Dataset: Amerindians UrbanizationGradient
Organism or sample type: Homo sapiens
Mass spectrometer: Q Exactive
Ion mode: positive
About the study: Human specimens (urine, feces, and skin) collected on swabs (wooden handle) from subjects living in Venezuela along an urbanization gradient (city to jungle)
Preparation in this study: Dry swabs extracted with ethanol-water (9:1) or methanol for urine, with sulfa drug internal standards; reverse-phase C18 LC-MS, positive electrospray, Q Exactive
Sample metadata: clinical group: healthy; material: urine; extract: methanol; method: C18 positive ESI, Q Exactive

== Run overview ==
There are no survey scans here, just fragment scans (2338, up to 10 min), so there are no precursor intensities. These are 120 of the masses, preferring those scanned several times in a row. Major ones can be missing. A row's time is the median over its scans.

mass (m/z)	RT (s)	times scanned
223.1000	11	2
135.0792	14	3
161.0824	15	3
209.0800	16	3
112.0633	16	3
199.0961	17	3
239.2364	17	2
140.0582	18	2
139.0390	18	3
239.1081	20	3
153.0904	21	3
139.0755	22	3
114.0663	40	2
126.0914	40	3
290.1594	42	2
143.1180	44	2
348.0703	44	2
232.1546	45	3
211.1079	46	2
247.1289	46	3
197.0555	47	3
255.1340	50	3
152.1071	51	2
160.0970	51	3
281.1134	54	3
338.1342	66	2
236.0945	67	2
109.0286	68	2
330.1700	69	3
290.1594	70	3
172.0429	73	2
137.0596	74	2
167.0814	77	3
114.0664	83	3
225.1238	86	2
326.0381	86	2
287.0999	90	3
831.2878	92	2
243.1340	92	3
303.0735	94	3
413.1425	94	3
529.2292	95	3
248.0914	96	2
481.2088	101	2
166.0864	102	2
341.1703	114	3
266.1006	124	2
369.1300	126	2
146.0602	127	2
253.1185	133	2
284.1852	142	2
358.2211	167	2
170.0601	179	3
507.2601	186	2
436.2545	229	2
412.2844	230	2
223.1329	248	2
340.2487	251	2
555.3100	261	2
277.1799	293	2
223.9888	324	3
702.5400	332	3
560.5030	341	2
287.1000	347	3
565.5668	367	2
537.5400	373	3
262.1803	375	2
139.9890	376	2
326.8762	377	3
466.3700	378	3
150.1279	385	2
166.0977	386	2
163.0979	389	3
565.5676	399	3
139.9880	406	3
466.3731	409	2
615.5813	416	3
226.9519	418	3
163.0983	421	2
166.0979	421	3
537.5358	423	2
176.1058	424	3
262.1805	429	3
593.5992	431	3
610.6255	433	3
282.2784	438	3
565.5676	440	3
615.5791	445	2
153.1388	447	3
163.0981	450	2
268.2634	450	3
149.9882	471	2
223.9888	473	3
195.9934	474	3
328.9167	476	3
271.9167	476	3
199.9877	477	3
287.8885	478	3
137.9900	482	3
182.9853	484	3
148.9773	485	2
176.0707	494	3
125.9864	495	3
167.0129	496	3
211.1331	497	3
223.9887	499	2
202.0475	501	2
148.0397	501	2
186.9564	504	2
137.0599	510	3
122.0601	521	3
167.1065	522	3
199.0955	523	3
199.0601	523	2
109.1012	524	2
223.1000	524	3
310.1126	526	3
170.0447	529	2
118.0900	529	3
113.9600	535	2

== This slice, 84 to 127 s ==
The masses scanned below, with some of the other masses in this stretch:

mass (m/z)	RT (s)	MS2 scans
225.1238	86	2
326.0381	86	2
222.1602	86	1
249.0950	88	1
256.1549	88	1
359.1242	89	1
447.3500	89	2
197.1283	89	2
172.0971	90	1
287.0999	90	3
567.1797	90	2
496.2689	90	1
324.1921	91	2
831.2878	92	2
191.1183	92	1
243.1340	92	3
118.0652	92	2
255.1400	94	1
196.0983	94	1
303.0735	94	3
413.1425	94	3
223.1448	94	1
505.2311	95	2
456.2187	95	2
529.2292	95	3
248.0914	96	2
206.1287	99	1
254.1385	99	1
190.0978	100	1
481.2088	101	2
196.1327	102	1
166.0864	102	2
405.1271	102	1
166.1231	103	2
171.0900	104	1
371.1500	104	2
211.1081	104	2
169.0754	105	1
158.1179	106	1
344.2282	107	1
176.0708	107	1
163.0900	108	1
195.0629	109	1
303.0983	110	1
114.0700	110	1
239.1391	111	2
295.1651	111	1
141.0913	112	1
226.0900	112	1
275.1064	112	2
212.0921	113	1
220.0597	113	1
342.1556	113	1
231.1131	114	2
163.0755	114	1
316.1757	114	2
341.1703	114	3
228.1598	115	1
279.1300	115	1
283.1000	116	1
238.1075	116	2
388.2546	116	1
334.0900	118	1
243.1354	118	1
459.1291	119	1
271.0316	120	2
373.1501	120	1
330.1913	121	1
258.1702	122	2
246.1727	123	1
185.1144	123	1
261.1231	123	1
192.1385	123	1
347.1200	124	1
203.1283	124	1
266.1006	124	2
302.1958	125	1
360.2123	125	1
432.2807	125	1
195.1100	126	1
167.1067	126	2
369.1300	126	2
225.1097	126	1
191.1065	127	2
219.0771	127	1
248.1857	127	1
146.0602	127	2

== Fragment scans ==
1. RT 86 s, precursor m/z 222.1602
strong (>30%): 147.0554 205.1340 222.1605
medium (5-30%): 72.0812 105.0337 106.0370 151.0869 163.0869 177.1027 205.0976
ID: Ion C12H20N3O+, likely [M+H]+ of C12H19N3O; structure open. (p = 0.73).
Peaks:
- 222.1605: C12H20N3O+ (precursor)
- 205.1340: C12H17N2O+ (NH3 lost)
- 177.1027: C10H13N2O+ (C2H7N lost)
- 163.0869: C9H11N2O+ (C3H9N lost)
- 151.0869: C8H11N2O+ (C4H9N lost)
- 105.0337: C7H5O+ (C5H15N3 lost)
- 72.0812: C4H10N+ (C8H10N2O lost)

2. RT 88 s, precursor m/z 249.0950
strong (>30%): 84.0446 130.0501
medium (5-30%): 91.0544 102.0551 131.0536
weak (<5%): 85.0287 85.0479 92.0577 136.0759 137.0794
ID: [M+H-H2O]+ of C13H15NO5; a weak lead is N-Phenylacetylglutamic acid, O=C(O)CCC(NC(=O)Cc1ccccc1)C(=O)O or something close to it. (p = 0.52) Class: Carboxylic acids and derivatives. The selected precursor is its M+1 isotope peak.

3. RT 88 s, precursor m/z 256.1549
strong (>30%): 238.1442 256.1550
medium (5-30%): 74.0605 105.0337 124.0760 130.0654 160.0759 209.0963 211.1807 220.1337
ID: Ion C13H22NO4+, likely [M+H]+ of C13H21NO4; structure open. (p = 0.77).
Peaks:
- 256.1550: C13H22NO4+ (precursor)
- 238.1442: C13H20NO3+ (H2O lost)
- 220.1337: C13H18NO2+ (2 H2O lost)
- 160.0759: C10H10NO+
- 130.0654: C9H8N+
- 124.0760: C7H10NO+ (C6H12O3 lost)
- 105.0337: C7H5O+
- 74.0605: C3H8NO+ (C10H14O3 lost)

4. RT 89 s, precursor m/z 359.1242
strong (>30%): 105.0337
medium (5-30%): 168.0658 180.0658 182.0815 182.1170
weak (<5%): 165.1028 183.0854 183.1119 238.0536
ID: The ion is C18H19N2O6+. (p = 1.00). Class: Benzene and substituted derivatives.
Peaks:
- 182.0815: C9H12NO3+ (C9H7NO3 lost)
- 180.0658: C9H10NO3+ (C9H9NO3 lost)
- 168.0658: C8H10NO3+ (C10H9NO3 lost)
- 105.0337: C7H5O+

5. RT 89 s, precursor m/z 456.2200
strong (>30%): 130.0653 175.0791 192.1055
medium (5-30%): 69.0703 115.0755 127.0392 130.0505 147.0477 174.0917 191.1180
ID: Fragments with one fitting formula: 130.0653 C9H8N+, 130.0505 C5H8NO3+, 69.0703 C5H9+. Formula: undetermined. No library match.

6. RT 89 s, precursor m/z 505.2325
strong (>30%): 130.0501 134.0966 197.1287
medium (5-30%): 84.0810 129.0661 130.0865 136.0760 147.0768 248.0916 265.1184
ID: Tentative composition C24H33N4O8+. This scan alone may not settle the call. (p = 0.85).
Peaks:
- 265.1184: C13H17N2O4+
- 248.0916: C13H14NO4+
- 197.1287: C10H17N2O2+
- 147.0768: C5H11N2O3+
- 136.0760: C8H10NO+
- 134.0966: C9H12N+
- 130.0865: C6H12NO2+
- 130.0501: C5H8NO3+
- 129.0661: C5H9N2O2+
- 84.0810: C5H10N+

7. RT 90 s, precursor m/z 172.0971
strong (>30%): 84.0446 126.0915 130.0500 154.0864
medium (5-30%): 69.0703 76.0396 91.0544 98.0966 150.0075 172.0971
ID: Ion C8H14NO3+, likely [M+H]+ of C8H13NO3; structure open. (p = 0.89).
Peaks:
- 172.0971: C8H14NO3+ (precursor)
- 154.0864: C8H12NO2+ (H2O lost)
- 130.0500: C5H8NO3+ (C3H6 lost)
- 126.0915: C7H12NO+ (CH2O2 lost)
- 98.0966: C6H12N+ (C2H2O3 lost)
- 91.0544: C7H7+
- 84.0446: C4H6NO+ (C4H8O2 lost)
- 76.0396: C2H6NO2+ (C6H8O lost)
- 69.0703: C5H9+ (C3H5NO3 lost)

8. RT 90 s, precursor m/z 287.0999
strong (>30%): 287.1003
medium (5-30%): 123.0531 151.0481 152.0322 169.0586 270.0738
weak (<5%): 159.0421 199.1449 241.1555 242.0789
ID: [M+Na]+, C13H16N2O4, OC(=O)C(CCC(N)=O)NC(=O)Cc1ccccc1, Phenylacetylglutamine [level 2]. Compound class: Organic acids and derivatives / Carboxylic acids and derivatives.
Peaks:
- 287.1003: C13H16N2NaO4+ (precursor)
- 270.0738: C13H13NNaO4+ (NH3 lost)
- 169.0586: C5H10N2NaO3+ (C8H6O lost)
- 152.0322: C5H7NNaO3+ (C8H9NO lost)
- 151.0481: C5H8N2NaO2+ (C8H8O2 lost)
- 123.0531: C4H8N2NaO+ (C9H8O3 lost)

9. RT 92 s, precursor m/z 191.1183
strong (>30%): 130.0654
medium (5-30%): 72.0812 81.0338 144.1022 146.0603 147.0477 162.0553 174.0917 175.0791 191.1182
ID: Ion C11H15N2O+, likely [M+H]+ of C11H14N2O; structure open. (p = 0.93). Class: Indoles and derivatives.
Peaks:
- 191.1182: C11H15N2O+ (precursor)
- 174.0917: C11H12NO+ (NH3 lost)
- 146.0603: C9H8NO+ (C2H7N lost)
- 130.0654: C9H8N+ (C2H7NO lost)
- 81.0338: C5H5O+ (C6H10N2 lost)
- 72.0812: C4H10N+ (C7H5NO lost)
Ranked candidates for C11H14N2O [M+H]+:
- Tryptophanol, NC(CO)Cc1c[nH]c2ccccc12 (0.09)
- 2-[(5-methyl-1H-indol-3-yl)oxy]ethanamine, Cc1ccc2[nH]cc(OCCN)c2c1 (0.04)
- not listed (0.87)

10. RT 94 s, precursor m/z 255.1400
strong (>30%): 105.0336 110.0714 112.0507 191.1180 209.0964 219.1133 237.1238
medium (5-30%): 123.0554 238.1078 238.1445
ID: Formula: undetermined. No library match.

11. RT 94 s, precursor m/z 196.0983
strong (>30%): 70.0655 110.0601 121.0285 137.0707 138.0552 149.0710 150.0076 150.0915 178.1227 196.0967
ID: Tentative composition C10H14NO3+. This scan alone may not settle the call. (p = 0.73).
Peaks:
- 196.0967: C10H14NO3+ (precursor)
- 150.0915: C9H12NO+ (CH2O2 lost)
- 138.0552: C7H8NO2+ (C3H6O lost)
- 121.0285: C7H5O2+ (C3H9NO lost)
- 110.0601: C6H8NO+ (C4H6O2 lost)
- 70.0655: C4H8N+ (C6H6O3 lost)
Ranked candidates for C10H13NO3 [M+H]+:
- 8a-hydroxy-4,7-dimethyl-2,3-dihydro-1,4-benzoxazin-6-one, CC1=CC2(O)OCCN(C)C2=CC1=O (0.06)
- CC12C(=O)NC(=O)C1(C)C1CCC2O1 (0.03)
- 1-pent-4-ynoylpyrrolidine-2-carboxylic acid, C#CCCC(=O)N1CCCC1C(=O)O (0.03)
- not listed (0.88)

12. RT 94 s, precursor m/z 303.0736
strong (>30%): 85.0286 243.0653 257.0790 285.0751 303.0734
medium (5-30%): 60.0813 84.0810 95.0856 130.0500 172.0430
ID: Appears at about the same time as scan 8, and together they fit one molecule, C13H16N2O4, as [M+Na]+ there and [M+K]+ here. Tentatively Phenylacetylglutamine, NC(=O)CCC(NC(=O)Cc1ccccc1)C(=O)O (C13H16N2O4, [M+K]+). Another ion of the same compound would help confirm this. (p = 0.64).
Peaks:
- 303.0734: C13H16KN2O4+ (precursor)
- 243.0653: C12H14KNO2+•
- 130.0500: C5H8NO3+ (C8H8KNO lost)
- 95.0856: C7H11+
- 85.0286: C4H5O2+
- 84.0810: C5H10N+
- 60.0813: C3H10N+

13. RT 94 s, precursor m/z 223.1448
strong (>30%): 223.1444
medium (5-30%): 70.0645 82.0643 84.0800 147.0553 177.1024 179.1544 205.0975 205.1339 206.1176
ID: Tentative composition C12H19N2O2+. (p = 0.62).
Peaks:
- 223.1444: C12H19N2O2+ (precursor)
- 206.1176: C12H16NO2+ (NH3 lost)
- 205.1339: C12H17N2O+ (H2O lost)
- 179.1544: C11H19N2+ (CO2 lost)
- 177.1024: C10H13N2O+ (C2H6O lost)
- 84.0800: C5H10N+ (C7H9NO2 lost)
- 82.0643: C5H8N+ (C7H11NO2 lost)
- 70.0645: C4H8N+ (C8H11NO2 lost)

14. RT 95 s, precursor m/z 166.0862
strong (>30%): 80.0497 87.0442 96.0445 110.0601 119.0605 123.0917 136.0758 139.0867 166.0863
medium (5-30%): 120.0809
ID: The ion is C9H12NO2+. (p = 1.00).
Peaks:
- 166.0863: C9H12NO2+ (precursor)
- 136.0758: C8H10NO+ (CH2O lost)
- 120.0809: C8H10N+ (CH2O2 lost)
- 110.0601: C6H8NO+ (C3H4O lost)
- 96.0445: C5H6NO+ (C4H6O lost)
- 87.0442: C4H7O2+ (C5H5N lost)
- 80.0497: C5H6N+ (C4H6O2 lost)

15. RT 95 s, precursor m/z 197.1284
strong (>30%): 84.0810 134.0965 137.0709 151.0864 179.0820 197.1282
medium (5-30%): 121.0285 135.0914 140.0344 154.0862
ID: Ion C10H17N2O2+, likely [M+H]+ of C10H16N2O2; structure open. (p = 0.84).
Peaks:
- 197.1282: C10H17N2O2+ (precursor)
- 154.0862: C8H12NO2+ (C2H5N lost)
- 151.0864: C8H11N2O+ (C2H6O lost)
- 137.0709: C7H9N2O+ (C3H8O lost)
- 135.0914: C8H11N2+ (C2H6O2 lost)
- 134.0965: C9H12N+ (CH5NO2 lost)
- 84.0810: C5H10N+ (C5H7NO2 lost)
Ranked candidates for C10H16N2O2 [M+H]+:
- alpha-Amino-1H-pyrrole-1-hexanoic acid, NC(CCCCn1cccc1)C(=O)O (0.33)
- Amyclenomycin, NC1C=CC(CCC(N)C(=O)O)C=C1 (0.27)
- not listed (0.40)

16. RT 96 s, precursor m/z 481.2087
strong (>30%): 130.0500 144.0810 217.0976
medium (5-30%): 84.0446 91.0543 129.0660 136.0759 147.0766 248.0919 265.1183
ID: Fragments with one fitting formula: 147.0766 C5H11N2O3+, 144.0810 C10H10N+, 130.0500 C5H8NO3+, 129.0660 C5H9N2O2+, 91.0543 C7H7+, 84.0446 C4H6NO+. Formula: undetermined. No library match.

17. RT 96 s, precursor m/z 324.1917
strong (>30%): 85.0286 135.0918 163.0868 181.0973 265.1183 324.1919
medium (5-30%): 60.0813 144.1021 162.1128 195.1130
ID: Tentative composition C16H26N3O4+. (p = 0.51).
Peaks:
- 324.1919: C16H26N3O4+ (precursor)
- 265.1183: C13H17N2O4+ (C3H9N lost)
- 195.1130: C10H15N2O2+ (C6H11NO2 lost)
- 181.0973: C9H13N2O2+ (C7H13NO2 lost)
- 163.0868: C9H11N2O+ (C7H15NO3 lost)
- 162.1128: C7H16NO3+ (C9H10N2O lost)
- 144.1021: C7H14NO2+ (C9H12N2O2 lost)
- 135.0918: C8H11N2+ (C8H15NO4 lost)
- 85.0286: C4H5O2+
- 60.0813: C3H10N+

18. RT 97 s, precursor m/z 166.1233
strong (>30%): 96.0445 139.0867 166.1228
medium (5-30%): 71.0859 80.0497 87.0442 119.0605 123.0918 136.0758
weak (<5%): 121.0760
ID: The ion is C10H16NO+. (p = 0.97).
Peaks:
- 166.1228: C10H16NO+ (precursor)
- 136.0758: C8H10NO+ (C2H6 lost)
- 96.0445: C5H6NO+ (C5H10 lost)
- 80.0497: C5H6N+ (C5H10O lost)
- 71.0859: C5H11+ (C5H5NO lost)

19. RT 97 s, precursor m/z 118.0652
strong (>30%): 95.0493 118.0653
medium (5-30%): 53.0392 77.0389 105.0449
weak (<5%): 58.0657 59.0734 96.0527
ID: Tentative composition C8H8N+.

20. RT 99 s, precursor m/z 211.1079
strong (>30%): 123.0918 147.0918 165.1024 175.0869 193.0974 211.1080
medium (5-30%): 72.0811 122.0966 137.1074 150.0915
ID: Ion C10H15N2O3+, likely [M+H]+ of C10H14N2O3; structure open. (p = 0.74).
Peaks:
- 211.1080: C10H15N2O3+ (precursor)
- 193.0974: C10H13N2O2+ (H2O lost)
- 175.0869: C10H11N2O+ (2 H2O lost)
- 165.1024: C9H13N2O+ (CH2O2 lost)
- 150.0915: C9H12NO+ (CH3NO2 lost)
- 147.0918: C9H11N2+ (CH2O2 + H2O lost)
- 137.1074: C8H13N2+ (C2H2O3 lost)
- 123.0918: C7H11N2+ (C3H4O3 lost)
- 122.0966: C8H12N+ (C2H3NO3 lost)
- 72.0811: C4H10N+ (C6H5NO3 lost)

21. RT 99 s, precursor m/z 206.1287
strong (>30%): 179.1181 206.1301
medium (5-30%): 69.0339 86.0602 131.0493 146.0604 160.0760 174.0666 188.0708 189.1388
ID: Losses from the precursor: HCN to 179.1181. Formula candidates: C11H16N3O+, score 0.73. The first would be C11H15N3O as [M+H]+. Under C11H16N3O+: fragments: 179.1181 C10H15N2O+, 160.0760 C10H10NO+, 146.0604 C9H8NO+, 131.0493 C9H7O+, 86.0602 C4H8NO+, 69.0339 C4H5O+. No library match.

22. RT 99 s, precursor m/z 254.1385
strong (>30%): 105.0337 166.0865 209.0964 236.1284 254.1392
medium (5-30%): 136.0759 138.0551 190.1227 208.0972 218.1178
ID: Ion C13H20NO4+, likely [M+H]+ of C13H19NO4; structure open. (p = 0.80).
Peaks:
- 254.1392: C13H20NO4+ (precursor)
- 236.1284: C13H18NO3+ (H2O lost)
- 218.1178: C13H16NO2+ (2 H2O lost)
- 208.0972: C11H14NO3+ (C2H6O lost)
- 190.1227: C12H16NO+ (CH2O2 + H2O lost)
- 166.0865: C9H12NO2+ (C4H8O2 lost)
- 138.0551: C7H8NO2+ (C6H12O2 lost)
- 136.0759: C8H10NO+ (C5H10O3 lost)
- 105.0337: C7H5O+ (C6H15NO3 lost)
Ranked candidates for C13H19NO4 [M+H]+:
- Cladosporiumin N, CC(O)CC=CC(O)=C1C(=O)NC(C(C)C)C1=O (0.14)
- not listed (0.86)

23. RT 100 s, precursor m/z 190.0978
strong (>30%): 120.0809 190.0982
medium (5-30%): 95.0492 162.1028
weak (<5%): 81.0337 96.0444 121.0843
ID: Tentative composition C10H12N3O+. The call may need more than this one scan. (p = 0.84).
Peaks:
- 190.0982: C10H12N3O+ (precursor)
- 162.1028: C9H12N3+ (CO lost)
- 120.0809: C8H10N+ (C2H2N2O lost)
- 95.0492: C6H7O+ (C4H5N3 lost)
Ranked candidates for C10H11N3O [M+H]+:
- 2-amino-4-benzyl-1,4-dihydroimidazol-5-one, NC1=NC(Cc2ccccc2)C(=O)N1 (0.10)
- not listed (0.90)

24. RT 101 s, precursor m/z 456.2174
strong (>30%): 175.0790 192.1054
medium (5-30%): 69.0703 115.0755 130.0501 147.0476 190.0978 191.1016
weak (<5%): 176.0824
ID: Fragments with one fitting formula: 130.0501 C5H8NO3+, 69.0703 C5H9+. Formula candidates: C21H34N3O6S+, score 0.09. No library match.

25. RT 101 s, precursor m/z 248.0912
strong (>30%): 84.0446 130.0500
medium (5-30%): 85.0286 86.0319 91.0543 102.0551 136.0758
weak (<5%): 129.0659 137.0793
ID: [M+H-H2O]+ of C13H15NO5; a weak lead is N-Phenylacetylglutamic acid, O=C(O)CCC(NC(=O)Cc1ccccc1)C(=O)O or something close to it. (p = 0.63). Class: Carboxylic acids and derivatives.
Peaks:
- 136.0758: C8H10NO+ (C5H4O3 lost)
- 130.0500: C5H8NO3+ (C8H6O lost)
- 102.0551: C4H8NO2+ (C9H6O2 lost)
- 91.0543: C7H7+ (C6H7NO4 lost)
- 85.0286: C4H5O2+ (C9H9NO2 lost)
- 84.0446: C4H6NO+ (C9H8O3 lost)
Ranked candidates for C13H15NO5 [M+H-H2O]+:
- N-Phenylacetylglutamic acid, O=C(O)CCC(NC(=O)Cc1ccccc1)C(=O)O (0.45)
- not listed (0.55)

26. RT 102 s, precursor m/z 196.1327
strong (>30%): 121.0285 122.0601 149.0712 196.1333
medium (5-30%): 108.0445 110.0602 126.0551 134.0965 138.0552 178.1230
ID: Tentative composition C11H18NO2+. (p = 0.80).
Peaks:
- 196.1333: C11H18NO2+ (precursor)
- 178.1230: C11H16NO+ (H2O lost)
- 138.0552: C7H8NO2+ (C4H10 lost)
- 134.0965: C9H12N+ (C2H6O2 lost)
- 126.0551: C6H8NO2+ (C5H10 lost)
- 122.0601: C7H8NO+ (C4H10O lost)
- 110.0602: C6H8NO+ (C5H10O lost)
- 108.0445: C6H6NO+ (C5H12O lost)

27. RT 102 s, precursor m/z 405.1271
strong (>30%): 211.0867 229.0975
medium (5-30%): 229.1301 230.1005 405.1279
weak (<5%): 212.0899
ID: Formula candidates: C20H19F2N2O5+, score 0.89. The first would be C20H18F2N2O5 as [M+H]+. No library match.

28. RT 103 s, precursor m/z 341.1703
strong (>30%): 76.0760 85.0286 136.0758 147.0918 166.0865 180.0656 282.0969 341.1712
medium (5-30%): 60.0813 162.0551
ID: Tentative composition C16H25N2O6+. (p = 0.66).
Peaks:
- 341.1712: C16H25N2O6+ (precursor)
- 282.0969: C13H16NO6+ (C3H9N lost)
- 180.0656: C9H10NO3+ (C7H15NO3 lost)
- 166.0865: C9H12NO2+ (C7H13NO4 lost)
- 162.0551: C9H8NO2+ (C7H17NO4 lost)
- 147.0918: C9H11N2+ (C7H14O6 lost)
- 136.0758: C8H10NO+
- 85.0286: C4H5O2+
- 76.0760: C3H10NO+
- 60.0813: C3H10N+

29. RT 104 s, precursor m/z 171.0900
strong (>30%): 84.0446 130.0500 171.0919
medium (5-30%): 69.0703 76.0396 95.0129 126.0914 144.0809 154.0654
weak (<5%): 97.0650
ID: Fragments with one fitting formula: 144.0809 C10H10N+, 130.0500 C5H8NO3+, 69.0703 C5H9+. Formula: undetermined. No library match.

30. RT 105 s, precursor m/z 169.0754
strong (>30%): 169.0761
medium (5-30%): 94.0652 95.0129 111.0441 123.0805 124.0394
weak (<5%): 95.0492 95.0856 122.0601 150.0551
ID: Fragments with one fitting formula: 95.0856 C7H11+, 95.0129 C5H3O2+, 94.0652 C6H8N+. Formula: undetermined. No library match.

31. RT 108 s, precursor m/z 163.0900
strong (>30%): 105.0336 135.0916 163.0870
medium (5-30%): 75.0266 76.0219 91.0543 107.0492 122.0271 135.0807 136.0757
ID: Formula: undetermined. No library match.

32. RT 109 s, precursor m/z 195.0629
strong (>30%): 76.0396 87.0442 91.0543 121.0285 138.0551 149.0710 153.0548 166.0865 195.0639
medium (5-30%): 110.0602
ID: Fragments with one fitting formula: 87.0442 C4H7O2+, 76.0396 C2H6NO2+. Formula: undetermined. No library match.

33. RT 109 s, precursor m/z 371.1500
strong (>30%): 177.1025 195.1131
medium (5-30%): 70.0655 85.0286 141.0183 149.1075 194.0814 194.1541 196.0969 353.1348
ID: Fragments with one fitting formula: 149.1075 C9H13N2+, 85.0286 C4H5O2+, 70.0655 C4H8N+. Formula: undetermined. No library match.

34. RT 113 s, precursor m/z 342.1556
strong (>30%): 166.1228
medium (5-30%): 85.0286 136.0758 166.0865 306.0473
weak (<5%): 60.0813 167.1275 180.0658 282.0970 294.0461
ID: Ion C16H24NO7+, likely [M+H]+ of C16H23NO7; structure open. (p = 0.84). Class: Organooxygen compounds.
Peaks:
- 166.1228: C10H16NO+ (C6H8O6 lost)
- 166.0865: C9H12NO2+ (C7H12O5 lost)
- 136.0758: C8H10NO+
- 85.0286: C4H5O2+

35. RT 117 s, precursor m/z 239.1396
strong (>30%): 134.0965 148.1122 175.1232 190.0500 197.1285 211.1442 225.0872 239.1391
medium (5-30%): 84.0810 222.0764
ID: Ion C12H19N2O3+, likely [M+H]+ of C12H18N2O3; structure open. (p = 0.79). Class: Carboxylic acids and derivatives.
Peaks:
- 239.1391: C12H19N2O3+ (precursor)
- 211.1442: C11H19N2O2+ (CO lost)
- 197.1285: C10H17N2O2+ (C2H2O lost)
- 175.1232: C11H15N2+ (CH2O2 + H2O lost)
- 148.1122: C10H14N+ (C2H5NO3 lost)
- 134.0965: C9H12N+ (C3H7NO3 lost)
- 84.0810: C5H10N+ (C7H9NO3 lost)
Ranked candidates for C12H18N2O3 [M+H]+:
- CC(=O)NC(CCCCn1cccc1)C(=O)O (in silico) (0.09)
- CC(=O)c1cccn1CCCCC(N)C(=O)O (in silico) (0.04)
- not listed (0.87)

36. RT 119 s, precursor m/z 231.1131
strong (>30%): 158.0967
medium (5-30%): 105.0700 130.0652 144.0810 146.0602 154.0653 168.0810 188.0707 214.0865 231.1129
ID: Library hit: Tetrahydroharman-3-carboxylic acid; C13H14N2O2; [M+H]+; CC1NC(C(=O)O)Cc2c1[nH]c1ccccc21. (Alkaloids and derivatives > Harmala alkaloids).
Peaks:
- 231.1129: C13H15N2O2+ (precursor)
- 214.0865: C13H12NO2+ (NH3 lost)
- 188.0707: C11H10NO2+ (C2H5N lost)
- 168.0810: C12H10N+ (CH5NO2 lost)
- 158.0967: C11H12N+ (C2H3NO2 lost)
- 154.0653: C11H8N+ (C2H7NO2 lost)
- 146.0602: C9H8NO+ (C4H7NO lost)
- 144.0810: C10H10N+ (C3H5NO2 lost)
- 130.0652: C9H8N+ indolylmethyl (quinolinium)

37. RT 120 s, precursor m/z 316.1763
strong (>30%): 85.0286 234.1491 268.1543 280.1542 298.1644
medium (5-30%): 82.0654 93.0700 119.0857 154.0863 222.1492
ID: Lipid: CAR 8:2;O2 (C15H25NO6, [M+H]+).
Peaks:
- 298.1644: C15H24NO5+ (H2O lost)
- 280.1542: C15H22NO4+ (2 H2O lost)
- 268.1543: C14H22NO4+ (CH4O2 lost)
- 234.1491: C14H20NO2+
- 222.1492: C13H20NO2+ (C2H6O4 lost)
- 154.0863: C8H12NO2+ (C7H14O4 lost)
- 119.0857: C9H11+ (C6H15NO6 lost)
- 93.0700: C7H9+
- 85.0286: C4H5O2+
- 82.0654: C5H8N+

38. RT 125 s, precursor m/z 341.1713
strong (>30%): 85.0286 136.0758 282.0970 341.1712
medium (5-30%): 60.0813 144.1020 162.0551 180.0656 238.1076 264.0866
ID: Tentative composition C16H25N2O6+. (p = 0.66).
Peaks:
- 341.1712: C16H25N2O6+ (precursor)
- 282.0970: C13H16NO6+ (C3H9N lost)
- 264.0866: C13H14NO5+
- 238.1076: C12H16NO4+ (C4H9NO2 lost)
- 180.0656: C9H10NO3+ (C7H15NO3 lost)
- 162.0551: C9H8NO2+ (C7H17NO4 lost)
- 144.1020: C7H14NO2+ (C9H11NO4 lost)
- 136.0758: C8H10NO+
- 85.0286: C4H5O2+
- 60.0813: C3H10N+

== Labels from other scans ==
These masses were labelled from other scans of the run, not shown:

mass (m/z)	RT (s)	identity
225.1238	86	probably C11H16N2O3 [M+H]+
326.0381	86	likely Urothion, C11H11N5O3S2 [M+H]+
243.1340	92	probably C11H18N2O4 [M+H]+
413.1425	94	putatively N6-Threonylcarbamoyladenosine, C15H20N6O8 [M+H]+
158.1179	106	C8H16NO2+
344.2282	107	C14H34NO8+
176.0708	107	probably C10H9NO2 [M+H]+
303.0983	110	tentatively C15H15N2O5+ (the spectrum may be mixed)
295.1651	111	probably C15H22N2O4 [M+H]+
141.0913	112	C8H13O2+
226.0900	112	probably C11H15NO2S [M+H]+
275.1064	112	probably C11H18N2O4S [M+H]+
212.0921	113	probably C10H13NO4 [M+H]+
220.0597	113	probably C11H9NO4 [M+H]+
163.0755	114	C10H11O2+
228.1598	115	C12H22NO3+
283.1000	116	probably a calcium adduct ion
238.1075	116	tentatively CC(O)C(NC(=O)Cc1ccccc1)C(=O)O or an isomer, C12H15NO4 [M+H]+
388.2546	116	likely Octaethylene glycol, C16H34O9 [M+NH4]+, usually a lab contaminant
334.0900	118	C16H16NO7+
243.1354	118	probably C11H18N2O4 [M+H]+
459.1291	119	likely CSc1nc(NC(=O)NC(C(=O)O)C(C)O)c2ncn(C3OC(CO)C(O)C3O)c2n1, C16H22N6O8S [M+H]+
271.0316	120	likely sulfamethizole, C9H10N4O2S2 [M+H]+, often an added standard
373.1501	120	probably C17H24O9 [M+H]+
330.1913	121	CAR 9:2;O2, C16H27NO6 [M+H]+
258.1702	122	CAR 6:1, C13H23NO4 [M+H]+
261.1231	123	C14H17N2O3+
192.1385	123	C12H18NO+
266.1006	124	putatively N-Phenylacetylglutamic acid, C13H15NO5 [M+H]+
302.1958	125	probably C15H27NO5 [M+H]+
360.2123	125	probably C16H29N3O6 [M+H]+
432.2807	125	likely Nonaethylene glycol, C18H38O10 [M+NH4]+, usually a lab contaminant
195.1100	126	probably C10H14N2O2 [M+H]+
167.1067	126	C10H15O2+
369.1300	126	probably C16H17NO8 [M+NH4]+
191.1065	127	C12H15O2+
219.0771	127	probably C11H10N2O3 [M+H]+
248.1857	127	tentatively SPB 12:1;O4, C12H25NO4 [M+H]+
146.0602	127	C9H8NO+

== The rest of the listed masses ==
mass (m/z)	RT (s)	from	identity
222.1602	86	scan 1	probably C12H19N3O [M+H]+
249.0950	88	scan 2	perhaps an isotope peak of C13H14NO4+
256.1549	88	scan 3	probably C13H21NO4 [M+H]+
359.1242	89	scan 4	C18H19N2O6+
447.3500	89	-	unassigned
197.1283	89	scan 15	probably C10H16N2O2 [M+H]+
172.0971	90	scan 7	probably C8H13NO3 [M+H]+
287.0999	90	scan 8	putatively Phenylacetylglutamine, C13H16N2O4 [M+Na]+
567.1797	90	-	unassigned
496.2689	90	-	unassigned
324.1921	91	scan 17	tentatively C16H26N3O4+
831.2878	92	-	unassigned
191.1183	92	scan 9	probably C11H14N2O [M+H]+
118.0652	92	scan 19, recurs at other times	tentatively C8H8N+ (perhaps background, or a peak's tail)
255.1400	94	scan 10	unassigned
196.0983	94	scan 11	tentatively C10H14NO3+
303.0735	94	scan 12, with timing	probably [M+K]+ of the molecule that gives 287.0999 (putatively Phenylacetylglutamine)
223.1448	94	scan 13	tentatively C12H19N2O2+
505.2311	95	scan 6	tentatively C24H33N4O8+
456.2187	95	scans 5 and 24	unassigned
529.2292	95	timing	probably [2M+H]+ of the molecule that gives 287.0999 (putatively Phenylacetylglutamine)
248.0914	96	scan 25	tentatively N-Phenylacetylglutamic acid or an isomer, C13H15NO5 [M+H-H2O]+
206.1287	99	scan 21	unassigned
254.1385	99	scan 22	probably C13H19NO4 [M+H]+
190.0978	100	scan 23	tentatively C10H12N3O+
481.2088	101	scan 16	unassigned
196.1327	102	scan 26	tentatively C11H18NO2+
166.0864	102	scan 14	C9H12NO2+
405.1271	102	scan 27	unassigned
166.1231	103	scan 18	C10H16NO+
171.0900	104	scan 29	unassigned
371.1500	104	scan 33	unassigned
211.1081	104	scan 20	probably C10H14N2O3 [M+H]+
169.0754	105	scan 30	unassigned
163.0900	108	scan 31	unassigned
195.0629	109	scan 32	unassigned
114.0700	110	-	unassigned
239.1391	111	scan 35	probably C12H18N2O3 [M+H]+
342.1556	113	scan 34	probably C16H23NO7 [M+H]+
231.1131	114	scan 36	putatively Tetrahydroharman-3-carboxylic acid, C13H14N2O2 [M+H]+
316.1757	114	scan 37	CAR 8:2;O2, C15H25NO6 [M+H]+
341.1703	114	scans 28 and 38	tentatively C16H25N2O6+
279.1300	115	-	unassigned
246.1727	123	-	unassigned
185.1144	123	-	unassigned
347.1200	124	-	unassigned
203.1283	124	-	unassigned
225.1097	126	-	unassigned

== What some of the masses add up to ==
- At 90 s, 3 masses probably come from one molecule, putatively Phenylacetylglutamine (C13H16N2O4): 287.0999 [M+Na]+, 303.0735 [M+K]+ and 529.2292 [2M+H]+.